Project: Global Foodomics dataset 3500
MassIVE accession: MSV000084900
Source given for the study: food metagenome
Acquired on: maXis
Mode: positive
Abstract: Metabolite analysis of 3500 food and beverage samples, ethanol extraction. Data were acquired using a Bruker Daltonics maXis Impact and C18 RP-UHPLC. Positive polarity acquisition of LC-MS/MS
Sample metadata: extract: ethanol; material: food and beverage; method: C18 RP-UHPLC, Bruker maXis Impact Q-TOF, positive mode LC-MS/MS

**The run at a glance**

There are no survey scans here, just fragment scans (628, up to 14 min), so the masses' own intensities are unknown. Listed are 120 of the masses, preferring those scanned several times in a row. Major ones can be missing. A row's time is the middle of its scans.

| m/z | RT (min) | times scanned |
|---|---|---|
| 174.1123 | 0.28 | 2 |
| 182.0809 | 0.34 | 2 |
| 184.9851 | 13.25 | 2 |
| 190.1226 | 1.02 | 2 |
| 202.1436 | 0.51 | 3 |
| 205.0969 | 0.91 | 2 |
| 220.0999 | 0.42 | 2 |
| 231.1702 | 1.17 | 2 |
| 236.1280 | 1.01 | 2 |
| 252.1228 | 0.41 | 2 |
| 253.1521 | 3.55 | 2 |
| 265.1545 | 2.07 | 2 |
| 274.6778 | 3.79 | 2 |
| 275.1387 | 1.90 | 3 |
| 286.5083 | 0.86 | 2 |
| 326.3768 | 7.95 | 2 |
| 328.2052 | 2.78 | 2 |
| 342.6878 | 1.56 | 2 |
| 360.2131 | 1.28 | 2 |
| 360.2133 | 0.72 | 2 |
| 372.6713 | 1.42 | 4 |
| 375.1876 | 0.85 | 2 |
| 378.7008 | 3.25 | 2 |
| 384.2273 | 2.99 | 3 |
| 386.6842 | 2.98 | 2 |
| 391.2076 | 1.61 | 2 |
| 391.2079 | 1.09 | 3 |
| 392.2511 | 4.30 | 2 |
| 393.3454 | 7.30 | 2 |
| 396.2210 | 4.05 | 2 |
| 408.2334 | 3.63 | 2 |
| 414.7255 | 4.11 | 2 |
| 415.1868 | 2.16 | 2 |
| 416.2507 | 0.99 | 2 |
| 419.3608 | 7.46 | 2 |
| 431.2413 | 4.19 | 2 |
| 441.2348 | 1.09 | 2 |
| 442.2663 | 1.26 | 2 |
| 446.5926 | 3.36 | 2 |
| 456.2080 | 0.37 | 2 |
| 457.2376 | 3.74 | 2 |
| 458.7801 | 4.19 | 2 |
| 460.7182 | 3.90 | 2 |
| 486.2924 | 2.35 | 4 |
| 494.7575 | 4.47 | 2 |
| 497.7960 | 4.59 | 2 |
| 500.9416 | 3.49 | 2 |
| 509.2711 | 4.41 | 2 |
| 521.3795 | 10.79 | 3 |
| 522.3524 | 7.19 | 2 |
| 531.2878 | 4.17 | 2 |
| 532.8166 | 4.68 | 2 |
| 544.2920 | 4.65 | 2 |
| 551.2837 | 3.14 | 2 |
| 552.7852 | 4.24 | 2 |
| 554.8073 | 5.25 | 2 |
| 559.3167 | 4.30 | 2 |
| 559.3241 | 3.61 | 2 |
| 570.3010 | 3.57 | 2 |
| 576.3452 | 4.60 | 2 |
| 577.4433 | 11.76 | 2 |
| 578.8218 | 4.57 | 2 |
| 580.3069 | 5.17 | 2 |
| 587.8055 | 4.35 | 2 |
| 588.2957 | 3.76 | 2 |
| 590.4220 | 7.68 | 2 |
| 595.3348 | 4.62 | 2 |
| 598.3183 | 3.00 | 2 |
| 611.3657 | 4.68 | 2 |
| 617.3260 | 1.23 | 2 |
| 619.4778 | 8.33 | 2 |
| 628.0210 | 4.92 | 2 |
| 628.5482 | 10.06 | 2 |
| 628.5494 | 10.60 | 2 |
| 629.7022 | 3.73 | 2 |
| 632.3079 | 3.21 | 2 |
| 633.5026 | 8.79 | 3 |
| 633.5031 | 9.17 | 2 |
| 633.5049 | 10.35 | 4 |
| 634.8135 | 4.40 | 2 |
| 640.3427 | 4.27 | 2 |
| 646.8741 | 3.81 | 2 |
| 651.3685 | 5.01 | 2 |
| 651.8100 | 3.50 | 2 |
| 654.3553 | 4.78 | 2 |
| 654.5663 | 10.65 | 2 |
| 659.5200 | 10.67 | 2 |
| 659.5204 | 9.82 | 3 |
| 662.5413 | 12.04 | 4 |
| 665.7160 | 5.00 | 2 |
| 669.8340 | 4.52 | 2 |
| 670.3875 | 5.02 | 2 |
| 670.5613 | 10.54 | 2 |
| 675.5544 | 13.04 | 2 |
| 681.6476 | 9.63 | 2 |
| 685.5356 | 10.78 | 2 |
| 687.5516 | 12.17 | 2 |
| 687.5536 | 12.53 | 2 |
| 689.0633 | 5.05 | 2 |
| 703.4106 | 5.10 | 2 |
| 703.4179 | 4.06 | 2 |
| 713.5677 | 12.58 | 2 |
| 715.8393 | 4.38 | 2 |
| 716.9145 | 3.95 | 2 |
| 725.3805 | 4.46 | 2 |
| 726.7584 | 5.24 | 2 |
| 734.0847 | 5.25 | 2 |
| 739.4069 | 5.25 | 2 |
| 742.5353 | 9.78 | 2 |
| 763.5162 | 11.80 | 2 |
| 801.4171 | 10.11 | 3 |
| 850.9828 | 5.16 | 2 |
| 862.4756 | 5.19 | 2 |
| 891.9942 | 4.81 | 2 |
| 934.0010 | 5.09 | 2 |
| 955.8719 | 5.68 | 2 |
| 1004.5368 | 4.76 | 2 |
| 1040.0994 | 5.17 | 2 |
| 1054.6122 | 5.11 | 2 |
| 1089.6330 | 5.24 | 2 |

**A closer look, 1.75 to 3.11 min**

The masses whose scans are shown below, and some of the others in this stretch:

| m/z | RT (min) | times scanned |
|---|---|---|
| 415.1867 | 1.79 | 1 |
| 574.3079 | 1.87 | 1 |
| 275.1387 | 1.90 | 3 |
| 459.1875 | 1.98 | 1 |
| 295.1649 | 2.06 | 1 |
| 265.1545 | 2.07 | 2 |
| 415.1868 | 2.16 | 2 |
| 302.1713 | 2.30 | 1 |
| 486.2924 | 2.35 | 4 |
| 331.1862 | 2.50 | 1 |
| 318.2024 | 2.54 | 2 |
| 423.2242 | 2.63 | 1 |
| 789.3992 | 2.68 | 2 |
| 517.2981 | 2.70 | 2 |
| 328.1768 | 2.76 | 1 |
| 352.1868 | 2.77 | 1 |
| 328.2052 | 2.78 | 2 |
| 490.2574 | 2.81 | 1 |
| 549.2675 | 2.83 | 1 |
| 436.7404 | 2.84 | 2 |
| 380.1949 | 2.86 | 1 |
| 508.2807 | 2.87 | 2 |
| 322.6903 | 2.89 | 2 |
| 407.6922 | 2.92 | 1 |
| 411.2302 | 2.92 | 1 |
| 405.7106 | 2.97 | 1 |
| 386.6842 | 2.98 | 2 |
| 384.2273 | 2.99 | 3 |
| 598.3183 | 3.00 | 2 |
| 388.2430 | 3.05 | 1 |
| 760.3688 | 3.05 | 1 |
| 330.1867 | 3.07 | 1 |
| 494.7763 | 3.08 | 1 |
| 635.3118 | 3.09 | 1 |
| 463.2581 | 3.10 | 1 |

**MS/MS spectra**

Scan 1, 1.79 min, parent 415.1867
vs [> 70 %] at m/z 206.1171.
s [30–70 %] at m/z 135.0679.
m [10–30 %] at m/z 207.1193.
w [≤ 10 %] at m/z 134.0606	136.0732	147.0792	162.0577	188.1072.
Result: Ion C22H27N2O6+, likely [M+H]+ of C22H26N2O6; structure open. Confidence 0.88. Likely class: Carboxylic acids and derivatives.
Assigned peaks: 206.1171 C12H16NO2+; 188.1072 C12H14NO+; 135.0679 C8H9NO+•

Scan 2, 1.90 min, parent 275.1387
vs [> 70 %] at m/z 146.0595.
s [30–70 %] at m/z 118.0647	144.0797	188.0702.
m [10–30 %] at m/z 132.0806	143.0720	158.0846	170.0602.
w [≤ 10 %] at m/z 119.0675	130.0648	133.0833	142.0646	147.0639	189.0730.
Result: Ion C15H19N2O3+, likely [M+H]+ of C15H18N2O3; structure open. Confidence 0.95. Likely class: Carboxylic acids and derivatives.
Assigned peaks: 188.0702 C11H10NO2+ loss of C4H9NO; 170.0602 C11H8NO+ loss of C4H11NO2; 146.0595 C9H8NO+ loss of C6H11NO2; 144.0797 C10H10N+ loss of C5H9NO3; 143.0720 C10H9N+•; 142.0646 C10H8N+ loss of C5H11NO3; 132.0806 C9H10N+ loss of C6H9NO3; 130.0648 C9H8N+ loss of C6H11NO3; 118.0647 C8H8N+ loss of C7H11NO3
Chance of each structure for C15H18N2O3 [M+H]+: C4:0 N-Acyl Tryptophan, CCCC(=O)NC(Cc1c[nH]c2ccccc12)C(=O)O (in silico) 7%; 3-(1H-indol-3-yl)-2-(2-methylpropanamido)propanoic acid, CC(C)C(=O)NC(Cc1c[nH]c2ccccc12)C(=O)O 5%; not listed 88%

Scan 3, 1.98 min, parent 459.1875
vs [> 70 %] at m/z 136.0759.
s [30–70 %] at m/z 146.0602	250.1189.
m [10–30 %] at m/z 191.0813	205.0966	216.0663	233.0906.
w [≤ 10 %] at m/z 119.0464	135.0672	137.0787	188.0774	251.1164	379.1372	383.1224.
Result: Likely Asn-Tyr-Tyr, NC(=O)CC(N)C(=O)NC(Cc1ccc(O)cc1)C(=O)NC(Cc1ccc(O)cc1)C(=O)O or a close isomer (C22H26N4O7, [M+H]+). Confidence 0.70. Likely class: Polypeptides.
Assigned peaks: 383.1224 C20H19N2O6+ loss of C2H8N2O; 379.1372 C20H19N4O4+; 251.1164 C16H15N2O+; 233.0906 C12H13N2O3+; 205.0966 C11H13N2O2+; 191.0813 C10H11N2O2+; 146.0602 C9H8NO+; 136.0759 C8H10NO+

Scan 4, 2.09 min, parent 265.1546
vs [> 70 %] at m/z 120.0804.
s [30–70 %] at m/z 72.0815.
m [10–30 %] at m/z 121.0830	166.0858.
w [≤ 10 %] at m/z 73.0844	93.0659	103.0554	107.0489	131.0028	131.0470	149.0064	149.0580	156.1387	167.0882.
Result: Likely Phenylalanylvaline, CC(C)C(NC(=O)C(N)Cc1ccccc1)C(=O)O or a close isomer (C14H20N2O3, [M+H]+). Confidence 0.74. Likely class: Carboxylic acids and derivatives. This scan alone may not settle the call.
Assigned peaks: 166.0858 C9H12NO2+ loss of C5H9NO; 120.0804 C8H10N+ loss of C6H11NO3; 72.0815 C4H10N+ loss of C10H11NO3

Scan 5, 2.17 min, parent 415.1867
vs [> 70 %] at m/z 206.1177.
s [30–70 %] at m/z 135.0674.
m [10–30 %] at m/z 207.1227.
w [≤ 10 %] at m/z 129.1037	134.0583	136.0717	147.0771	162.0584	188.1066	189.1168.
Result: Ion C22H27N2O6+, likely [M+H]+ of C22H26N2O6; structure open. Confidence 0.88. Likely class: Carboxylic acids and derivatives.
Assigned peaks: 206.1177 C12H16NO2+; 188.1066 C12H14NO+; 135.0674 C8H9NO+•

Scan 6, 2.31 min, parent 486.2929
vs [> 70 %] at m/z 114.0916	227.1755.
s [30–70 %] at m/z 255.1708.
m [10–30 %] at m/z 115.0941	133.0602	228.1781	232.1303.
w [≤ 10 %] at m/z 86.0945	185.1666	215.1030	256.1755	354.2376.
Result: Ion C22H40N5O7+, likely [M+H]+ of C22H39N5O7; structure open. Confidence 0.95. Likely class: Carboxylic acids and derivatives.
Assigned peaks: 354.2376 C18H32N3O4+ loss of C4H8N2O3; 227.1755 C12H23N2O2+; 133.0602 C4H9N2O3+; 114.0916 C6H12NO+

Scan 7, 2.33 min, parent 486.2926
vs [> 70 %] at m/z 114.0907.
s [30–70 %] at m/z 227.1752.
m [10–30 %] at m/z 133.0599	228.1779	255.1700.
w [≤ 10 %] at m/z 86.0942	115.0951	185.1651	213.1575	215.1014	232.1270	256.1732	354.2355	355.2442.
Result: Ion C22H40N5O7+, likely [M+H]+ of C22H39N5O7; structure open. Confidence 0.95. Likely class: Carboxylic acids and derivatives.
Assigned peaks: 255.1700 C13H23N2O3+; 227.1752 C12H23N2O2+; 133.0599 C4H9N2O3+; 114.0907 C6H12NO+

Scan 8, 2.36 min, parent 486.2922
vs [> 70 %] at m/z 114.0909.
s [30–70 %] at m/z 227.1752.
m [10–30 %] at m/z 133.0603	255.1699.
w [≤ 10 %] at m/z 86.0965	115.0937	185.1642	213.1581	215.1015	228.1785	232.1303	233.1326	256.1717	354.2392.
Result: Ion C22H40N5O7+, likely [M+H]+ of C22H39N5O7; structure open. Confidence 0.95. Likely class: Carboxylic acids and derivatives.
Assigned peaks: 255.1699 C13H23N2O3+; 227.1752 C12H23N2O2+; 133.0603 C4H9N2O3+; 114.0909 C6H12NO+

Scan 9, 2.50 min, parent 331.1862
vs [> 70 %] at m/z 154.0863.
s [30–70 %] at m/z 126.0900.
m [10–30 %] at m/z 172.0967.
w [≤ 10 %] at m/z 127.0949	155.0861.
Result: Best ion formula, uncertain: C15H27N2O6+. Confidence 0.89.
Assigned peaks: 172.0967 C8H14NO3+ loss of C7H13NO3; 154.0863 C8H12NO2+ loss of C7H15NO4; 126.0900 C7H12NO+
Chance of each structure for C15H26N2O6 [M+H]+: CCOC(=O)CNC(=O)CCCCCC(=O)NCC(=O)OCC 6%; CC(C)CC(NC(=O)C1OC1C(=O)O)C(=O)NCCCCCO 4%; not listed 90%

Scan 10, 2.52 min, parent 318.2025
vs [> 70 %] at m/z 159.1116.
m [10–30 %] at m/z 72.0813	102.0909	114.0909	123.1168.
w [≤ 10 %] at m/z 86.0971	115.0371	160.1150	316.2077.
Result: Ion C14H28N3O5+, likely [M+H]+ of C14H27N3O5; structure open. Confidence 0.97. Likely class: Carboxylic acids and derivatives.
Assigned peaks: 159.1116 C7H15N2O2+ loss of C7H13NO3; 123.1168 C9H15+ loss of C5H13N3O5; 114.0909 C6H12NO+; 102.0909 C5H12NO+; 72.0813 C4H10N+
Chance of each structure for C14H27N3O5 [M+H]+: Ser-Val-Leu, CC(C)CC(NC(=O)C(NC(=O)C(N)CO)C(C)C)C(=O)O 14%; Ser-Val-Ile, CCC(C)C(NC(=O)C(NC(=O)C(N)CO)C(C)C)C(=O)O 7%; not listed 79%

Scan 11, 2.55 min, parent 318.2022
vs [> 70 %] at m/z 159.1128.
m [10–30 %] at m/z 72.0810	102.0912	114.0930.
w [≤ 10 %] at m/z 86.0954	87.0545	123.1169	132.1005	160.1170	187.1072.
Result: Ion C14H28N3O5+, likely [M+H]+ of C14H27N3O5; structure open. Confidence 0.97. Likely class: Carboxylic acids and derivatives.
Assigned peaks: 187.1072 C8H15N2O3+ loss of C6H13NO2; 159.1128 C7H15N2O2+ loss of C7H13NO3; 123.1169 C9H15+ loss of C5H13N3O5; 102.0912 C5H12NO+; 87.0545 C3H7N2O+; 72.0810 C4H10N+
Chance of each structure for C14H27N3O5 [M+H]+: Ser-Val-Leu, CC(C)CC(NC(=O)C(NC(=O)C(N)CO)C(C)C)C(=O)O 15%; Ser-Val-Ile, CCC(C)C(NC(=O)C(NC(=O)C(N)CO)C(C)C)C(=O)O 12%; not listed 73%

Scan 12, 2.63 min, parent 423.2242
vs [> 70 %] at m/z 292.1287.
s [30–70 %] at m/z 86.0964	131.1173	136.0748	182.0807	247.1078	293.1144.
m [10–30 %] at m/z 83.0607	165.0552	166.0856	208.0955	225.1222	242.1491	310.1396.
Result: Tentatively Leu-Gln-Tyr, CC(C)CC(N)C(=O)NC(CCC(N)=O)C(=O)NC(Cc1ccc(O)cc1)C(=O)O or a related isomer (C20H30N4O6, [M+H]+). Confidence 0.52. Likely class: Polypeptides.
Assigned peaks: 310.1396 C14H20N3O5+ loss of C6H11NO; 293.1144 C17H15N3O2+•; 292.1287 C14H18N3O4+ loss of C6H13NO2; 247.1078 C13H15N2O3+ loss of C7H16N2O3; 242.1491 C11H20N3O3+ loss of C9H11NO3; 225.1222 C11H17N2O3+ loss of C9H14N2O3; 208.0955 C11H14NO3+; 182.0807 C9H12NO3+; 166.0856 C9H12NO2+; 136.0748 C8H10NO+; 131.1173 C6H15N2O+; 86.0964 C5H12N+; 83.0607 C4H7N2+
Chance of each structure for C20H30N4O6 [M+H]+: Leu-Gln-Tyr, CC(C)CC(N)C(=O)NC(CCC(N)=O)C(=O)NC(Cc1ccc(O)cc1)C(=O)O 41%; Ile-Gln-Tyr, CCC(C)C(N)C(=O)NC(CCC(N)=O)C(=O)NC(Cc1ccc(O)cc1)C(=O)O 16%; not listed 43%

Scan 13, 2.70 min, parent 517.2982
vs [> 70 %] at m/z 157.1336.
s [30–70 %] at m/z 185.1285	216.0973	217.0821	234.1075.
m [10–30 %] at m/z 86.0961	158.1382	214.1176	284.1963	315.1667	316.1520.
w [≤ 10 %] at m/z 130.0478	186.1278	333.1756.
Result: Ion C22H41N6O8+, likely [M+H]+ of C22H40N6O8; structure open. Confidence 0.98. Likely class: Carboxylic acids and derivatives.
Assigned peaks: 333.1756 C13H25N4O6+ loss of C9H16N2O2; 316.1520 C15H24O7+•; 284.1963 C14H26N3O3+; 234.1075 C8H16N3O5+; 216.0973 C8H14N3O4+; 214.1176 C9H16N3O3+; 186.1278 C13H16N+; 185.1285 C9H17N2O2+; 157.1336 C8H17N2O+; 86.0961 C5H12N+

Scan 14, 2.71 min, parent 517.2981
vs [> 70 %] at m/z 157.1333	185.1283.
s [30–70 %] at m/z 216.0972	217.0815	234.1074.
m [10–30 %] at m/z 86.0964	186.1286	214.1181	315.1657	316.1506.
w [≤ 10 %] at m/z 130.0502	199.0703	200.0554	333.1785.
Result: Ion C22H41N6O8+, likely [M+H]+ of C22H40N6O8; structure open. Confidence 0.98. Likely class: Carboxylic acids and derivatives.
Assigned peaks: 315.1657 C13H23N4O5+; 234.1074 C8H16N3O5+; 216.0972 C8H14N3O4+; 214.1181 C9H16N3O3+; 199.0703 C8H11N2O4+; 185.1283 C9H17N2O2+; 157.1333 C8H17N2O+; 130.0502 C5H8NO3+; 86.0964 C5H12N+

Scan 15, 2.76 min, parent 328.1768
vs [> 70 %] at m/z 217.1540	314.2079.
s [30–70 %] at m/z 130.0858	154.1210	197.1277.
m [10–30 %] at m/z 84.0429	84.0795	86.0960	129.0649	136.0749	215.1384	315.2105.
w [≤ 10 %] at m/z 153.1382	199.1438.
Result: Best ion formula, uncertain: C16H26NO6+. This scan alone may not settle the call.

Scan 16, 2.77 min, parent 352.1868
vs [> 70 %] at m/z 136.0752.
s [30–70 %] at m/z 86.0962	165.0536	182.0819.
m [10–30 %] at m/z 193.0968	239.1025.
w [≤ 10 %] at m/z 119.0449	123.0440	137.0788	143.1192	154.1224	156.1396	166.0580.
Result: Tentatively Leu-Gly-Tyr, CC(C)CC(N)C(=O)NCC(=O)NC(Cc1ccc(O)cc1)C(=O)O or a related isomer (C17H25N3O5, [M+H]+). Confidence 0.51. Likely class: Polypeptides.
Assigned peaks: 239.1025 C11H15N2O4+ loss of C6H11NO; 193.0968 C10H13N2O2+ loss of C7H13NO3; 165.0536 C9H9O3+ loss of C8H17N3O2; 154.1224 C9H16NO+ loss of C8H10N2O4; 136.0752 C8H10NO+; 123.0440 C7H7O2+; 119.0449 C3H7N2O3+; 86.0962 C5H12N+

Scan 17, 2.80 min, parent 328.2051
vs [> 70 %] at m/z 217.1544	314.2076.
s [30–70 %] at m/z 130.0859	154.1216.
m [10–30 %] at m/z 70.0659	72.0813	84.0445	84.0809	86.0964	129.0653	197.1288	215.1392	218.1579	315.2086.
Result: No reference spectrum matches. Formula: undetermined. Low-mass fragments fit 130.0859 C6H12NO2+, 129.0653 C5H9N2O2+, 86.0964 C5H12N+, 84.0809 C5H10N+, 84.0445 C4H6NO+, 72.0813 C4H10N+.

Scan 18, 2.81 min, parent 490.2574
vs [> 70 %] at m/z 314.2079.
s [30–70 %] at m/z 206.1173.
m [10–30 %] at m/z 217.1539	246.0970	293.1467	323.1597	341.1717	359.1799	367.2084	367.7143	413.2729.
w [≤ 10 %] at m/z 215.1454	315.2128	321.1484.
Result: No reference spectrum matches. Formula candidates: C22H40N3O7S+ 0.09.

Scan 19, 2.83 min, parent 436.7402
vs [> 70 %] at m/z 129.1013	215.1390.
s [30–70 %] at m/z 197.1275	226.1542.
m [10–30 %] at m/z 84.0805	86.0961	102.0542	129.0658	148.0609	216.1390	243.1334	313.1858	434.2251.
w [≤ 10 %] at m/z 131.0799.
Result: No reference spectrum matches. Formula: undetermined. Low-mass fragments fit 129.0658 C5H9N2O2+, 102.0542 C4H8NO2+, 86.0961 C5H12N+, 84.0805 C5H10N+.

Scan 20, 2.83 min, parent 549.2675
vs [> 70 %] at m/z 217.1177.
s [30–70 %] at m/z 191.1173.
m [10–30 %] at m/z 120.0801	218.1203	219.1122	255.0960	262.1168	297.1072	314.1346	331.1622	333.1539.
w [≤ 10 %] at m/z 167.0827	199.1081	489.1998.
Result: Best ion formula, uncertain: C25H37N6O8+. This scan alone may not settle the call. Confidence 0.69.
Assigned peaks: 314.1346 C13H20N3O6+; 262.1168 C13H16N3O3+; 255.0960 C11H15N2O5+; 219.1122 C12H15N2O2+; 217.1177 C9H17N2O4+; 191.1173 C11H15N2O+; 120.0801 C8H10N+
Chance of each structure for C25H36N6O8 [M+H]+: NC(=O)CCC(NC(=O)C1CCCN1C(=O)C1CCCN1C(=O)C1CCC(=O)N1)C(=O)N1CCCC1C(=O)O (in silico) 14%; not listed 86%

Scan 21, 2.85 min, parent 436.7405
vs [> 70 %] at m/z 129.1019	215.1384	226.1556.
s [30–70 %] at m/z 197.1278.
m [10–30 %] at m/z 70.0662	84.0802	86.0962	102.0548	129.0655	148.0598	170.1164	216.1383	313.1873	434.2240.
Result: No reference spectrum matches. Formula: undetermined. Low-mass fragments fit 129.1019 C6H13N2O+, 129.0655 C5H9N2O2+, 102.0548 C4H8NO2+, 86.0962 C5H12N+, 84.0802 C5H10N+.

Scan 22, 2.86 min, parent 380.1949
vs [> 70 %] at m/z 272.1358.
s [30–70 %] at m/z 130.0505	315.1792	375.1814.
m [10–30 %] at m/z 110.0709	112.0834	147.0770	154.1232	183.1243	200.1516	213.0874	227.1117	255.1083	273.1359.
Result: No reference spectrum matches. Formula: undetermined. Low-mass fragments fit 110.0709 C5H8N3+.

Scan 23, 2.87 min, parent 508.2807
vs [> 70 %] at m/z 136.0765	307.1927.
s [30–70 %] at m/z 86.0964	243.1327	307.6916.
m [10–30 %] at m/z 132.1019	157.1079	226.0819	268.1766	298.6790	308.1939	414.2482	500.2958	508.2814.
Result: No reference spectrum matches. Formula: undetermined. Low-mass fragments fit 157.1079 C6H13N4O+, 132.1019 C6H14NO2+, 86.0964 C5H12N+.

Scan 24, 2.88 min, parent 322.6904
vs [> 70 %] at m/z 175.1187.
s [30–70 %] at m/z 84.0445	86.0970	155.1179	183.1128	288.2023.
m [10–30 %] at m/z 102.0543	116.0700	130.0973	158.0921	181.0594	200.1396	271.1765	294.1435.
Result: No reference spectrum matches. Formula: undetermined. Low-mass fragments fit 116.0700 C5H10NO2+, 102.0543 C4H8NO2+, 84.0445 C4H6NO+.

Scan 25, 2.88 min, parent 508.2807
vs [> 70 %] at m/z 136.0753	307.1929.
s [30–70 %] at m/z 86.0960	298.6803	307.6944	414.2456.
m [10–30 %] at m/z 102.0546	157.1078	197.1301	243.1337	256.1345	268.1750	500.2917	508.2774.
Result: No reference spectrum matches. Formula: undetermined. Low-mass fragments fit 157.1078 C6H13N4O+, 136.0753 C8H10NO+, 102.0546 C4H8NO2+, 86.0960 C5H12N+.

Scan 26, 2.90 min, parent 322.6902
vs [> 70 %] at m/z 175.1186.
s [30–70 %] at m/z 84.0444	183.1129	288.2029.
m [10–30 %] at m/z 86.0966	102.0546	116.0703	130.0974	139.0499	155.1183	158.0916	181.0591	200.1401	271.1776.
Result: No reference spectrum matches. Formula: undetermined. Low-mass fragments fit 116.0703 C5H10NO2+, 102.0546 C4H8NO2+, 86.0966 C5H12N+, 84.0444 C4H6NO+.

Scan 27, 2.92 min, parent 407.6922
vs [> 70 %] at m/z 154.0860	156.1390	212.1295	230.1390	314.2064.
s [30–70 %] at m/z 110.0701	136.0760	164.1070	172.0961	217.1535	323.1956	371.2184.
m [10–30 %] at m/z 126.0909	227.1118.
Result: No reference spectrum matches. Formula: undetermined. Low-mass fragments fit 164.1070 C10H14NO+, 154.0860 C8H12NO2+, 136.0760 C8H10NO+, 126.0909 C7H12NO+.

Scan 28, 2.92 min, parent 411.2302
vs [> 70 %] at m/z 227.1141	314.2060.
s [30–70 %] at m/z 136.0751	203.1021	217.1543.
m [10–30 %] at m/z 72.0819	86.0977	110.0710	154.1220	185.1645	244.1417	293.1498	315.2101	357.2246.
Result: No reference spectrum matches. Formula: undetermined. Low-mass fragments fit 154.1220 C9H16NO+, 136.0751 C8H10NO+, 110.0710 C5H8N3+.

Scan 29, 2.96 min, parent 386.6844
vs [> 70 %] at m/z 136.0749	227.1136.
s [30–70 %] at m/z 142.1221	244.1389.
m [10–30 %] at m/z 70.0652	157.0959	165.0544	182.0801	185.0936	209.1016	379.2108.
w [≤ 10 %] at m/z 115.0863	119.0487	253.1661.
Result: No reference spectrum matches. Formula: undetermined. Low-mass fragments fit 142.1221 C8H16NO+, 115.0863 C5H11N2O+, 70.0652 C4H8N+.

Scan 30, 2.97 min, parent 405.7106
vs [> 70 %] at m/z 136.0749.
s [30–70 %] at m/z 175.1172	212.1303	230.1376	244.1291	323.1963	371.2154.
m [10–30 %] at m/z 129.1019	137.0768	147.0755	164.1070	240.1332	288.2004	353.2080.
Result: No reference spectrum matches. Formula: undetermined. Low-mass fragments fit 164.1070 C10H14NO+, 147.0755 C5H11N2O3+, 129.1019 C6H13N2O+.

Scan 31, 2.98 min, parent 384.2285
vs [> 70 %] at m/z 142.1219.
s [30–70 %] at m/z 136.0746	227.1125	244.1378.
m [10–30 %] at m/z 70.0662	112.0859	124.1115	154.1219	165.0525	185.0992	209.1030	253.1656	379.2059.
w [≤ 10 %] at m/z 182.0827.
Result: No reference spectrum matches. Formula: undetermined. Low-mass fragments fit 124.1115 C8H14N+, 112.0859 C5H10N3+.

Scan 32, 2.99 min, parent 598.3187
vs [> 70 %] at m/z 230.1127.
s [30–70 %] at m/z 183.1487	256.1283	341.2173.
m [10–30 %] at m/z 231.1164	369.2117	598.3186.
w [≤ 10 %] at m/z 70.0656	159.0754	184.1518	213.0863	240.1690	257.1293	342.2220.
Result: Ion C26H44N7O9+, likely [M+H]+ of C26H43N7O9; structure open. Confidence 0.97. Likely class: Polypeptides.
Assigned peaks: 598.3186 C26H44N7O9+ precursor; 256.1283 C11H18N3O4+; 240.1690 C12H22N3O2+; 230.1127 C9H16N3O4+; 213.0863 C9H13N2O4+; 183.1487 C10H19N2O+; 70.0656 C4H8N+
Chance of each structure for C26H43N7O9 [M+H]+: CCC(C)C(NC(=O)C1CCCN1C(=O)CNC(=O)C(N)C(C)O)C(=O)N1CCCC1C(=O)NC(CC(N)=O)C(=O)O (in silico) 15%; not listed 85%

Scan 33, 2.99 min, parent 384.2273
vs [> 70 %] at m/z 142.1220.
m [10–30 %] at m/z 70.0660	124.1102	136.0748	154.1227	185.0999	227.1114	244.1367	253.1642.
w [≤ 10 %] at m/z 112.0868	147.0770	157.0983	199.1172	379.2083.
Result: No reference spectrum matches. Formula: undetermined. Low-mass fragments fit 154.1227 C9H16NO+, 142.1220 C8H16NO+.

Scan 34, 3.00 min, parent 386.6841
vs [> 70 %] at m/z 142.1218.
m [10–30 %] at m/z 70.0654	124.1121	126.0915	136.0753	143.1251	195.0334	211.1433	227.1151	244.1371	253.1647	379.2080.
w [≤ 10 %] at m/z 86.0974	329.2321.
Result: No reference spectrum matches. Formula: undetermined. Low-mass fragments fit 136.0753 C8H10NO+, 126.0915 C7H12NO+, 124.1121 C8H14N+, 70.0654 C4H8N+.

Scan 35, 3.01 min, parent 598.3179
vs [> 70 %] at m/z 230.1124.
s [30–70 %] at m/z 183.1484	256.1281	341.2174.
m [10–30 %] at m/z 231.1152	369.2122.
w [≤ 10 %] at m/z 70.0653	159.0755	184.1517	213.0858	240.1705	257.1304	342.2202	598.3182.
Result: Ion C26H44N7O9+, likely [M+H]+ of C26H43N7O9; structure open. Confidence 0.97. Likely class: Polypeptides.
Assigned peaks: 598.3182 C26H44N7O9+ precursor; 256.1281 C11H18N3O4+; 240.1705 C12H22N3O2+; 230.1124 C9H16N3O4+; 213.0858 C9H13N2O4+; 183.1484 C10H19N2O+; 159.0755 C6H11N2O3+; 70.0653 C4H8N+
Chance of each structure for C26H43N7O9 [M+H]+: CCC(C)C(NC(=O)C1CCCN1C(=O)CNC(=O)C(N)C(C)O)C(=O)N1CCCC1C(=O)NC(CC(N)=O)C(=O)O (in silico) 15%; not listed 85%

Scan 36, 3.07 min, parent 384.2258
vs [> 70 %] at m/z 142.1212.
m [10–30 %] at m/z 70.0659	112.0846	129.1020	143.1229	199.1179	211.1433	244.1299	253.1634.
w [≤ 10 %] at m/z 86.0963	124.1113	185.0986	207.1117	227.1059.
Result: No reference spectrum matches. Formula: undetermined. Low-mass fragments fit 129.1020 C6H13N2O+, 124.1113 C8H14N+, 86.0963 C5H12N+.

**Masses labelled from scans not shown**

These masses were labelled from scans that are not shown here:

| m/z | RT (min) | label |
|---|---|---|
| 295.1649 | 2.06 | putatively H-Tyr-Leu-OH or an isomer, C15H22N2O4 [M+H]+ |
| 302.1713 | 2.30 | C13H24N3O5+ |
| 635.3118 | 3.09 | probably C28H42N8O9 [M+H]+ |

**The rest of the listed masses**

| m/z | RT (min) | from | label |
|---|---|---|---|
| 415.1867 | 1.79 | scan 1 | probably C22H26N2O6 [M+H]+ |
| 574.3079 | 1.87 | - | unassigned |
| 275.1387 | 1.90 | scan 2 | probably C15H18N2O3 [M+H]+ |
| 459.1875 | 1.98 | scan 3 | likely Asn-Tyr-Tyr or an isomer, C22H26N4O7 [M+H]+ |
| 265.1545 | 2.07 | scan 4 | likely Phenylalanylvaline or an isomer, C14H20N2O3 [M+H]+ |
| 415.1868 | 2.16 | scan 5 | probably C22H26N2O6 [M+H]+ |
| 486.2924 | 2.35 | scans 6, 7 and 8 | probably C22H39N5O7 [M+H]+ |
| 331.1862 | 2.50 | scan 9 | tentatively C15H27N2O6+ |
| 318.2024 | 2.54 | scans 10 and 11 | probably C14H27N3O5 [M+H]+ |
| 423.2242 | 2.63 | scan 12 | tentatively Leu-Gln-Tyr or an isomer, C20H30N4O6 [M+H]+ |
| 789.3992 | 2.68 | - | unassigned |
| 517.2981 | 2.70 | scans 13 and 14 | probably C22H40N6O8 [M+H]+ |
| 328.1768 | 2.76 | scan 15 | tentatively C16H26NO6+ |
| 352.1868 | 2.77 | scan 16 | tentatively Leu-Gly-Tyr or an isomer, C17H25N3O5 [M+H]+ |
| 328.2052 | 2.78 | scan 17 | unassigned |
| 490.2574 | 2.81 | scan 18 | unassigned |
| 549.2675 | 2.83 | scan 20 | tentatively C25H37N6O8+ |
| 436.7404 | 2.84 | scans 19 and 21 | unassigned |
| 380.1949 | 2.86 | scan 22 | unassigned |
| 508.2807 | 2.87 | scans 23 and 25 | unassigned |
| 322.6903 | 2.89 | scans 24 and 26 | unassigned |
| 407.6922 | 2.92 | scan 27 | unassigned |
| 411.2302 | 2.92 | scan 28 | unassigned |
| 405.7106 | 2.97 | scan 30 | unassigned |
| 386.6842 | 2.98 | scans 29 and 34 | unassigned |
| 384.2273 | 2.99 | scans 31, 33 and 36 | unassigned |
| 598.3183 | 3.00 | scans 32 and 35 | probably C26H43N7O9 [M+H]+ |
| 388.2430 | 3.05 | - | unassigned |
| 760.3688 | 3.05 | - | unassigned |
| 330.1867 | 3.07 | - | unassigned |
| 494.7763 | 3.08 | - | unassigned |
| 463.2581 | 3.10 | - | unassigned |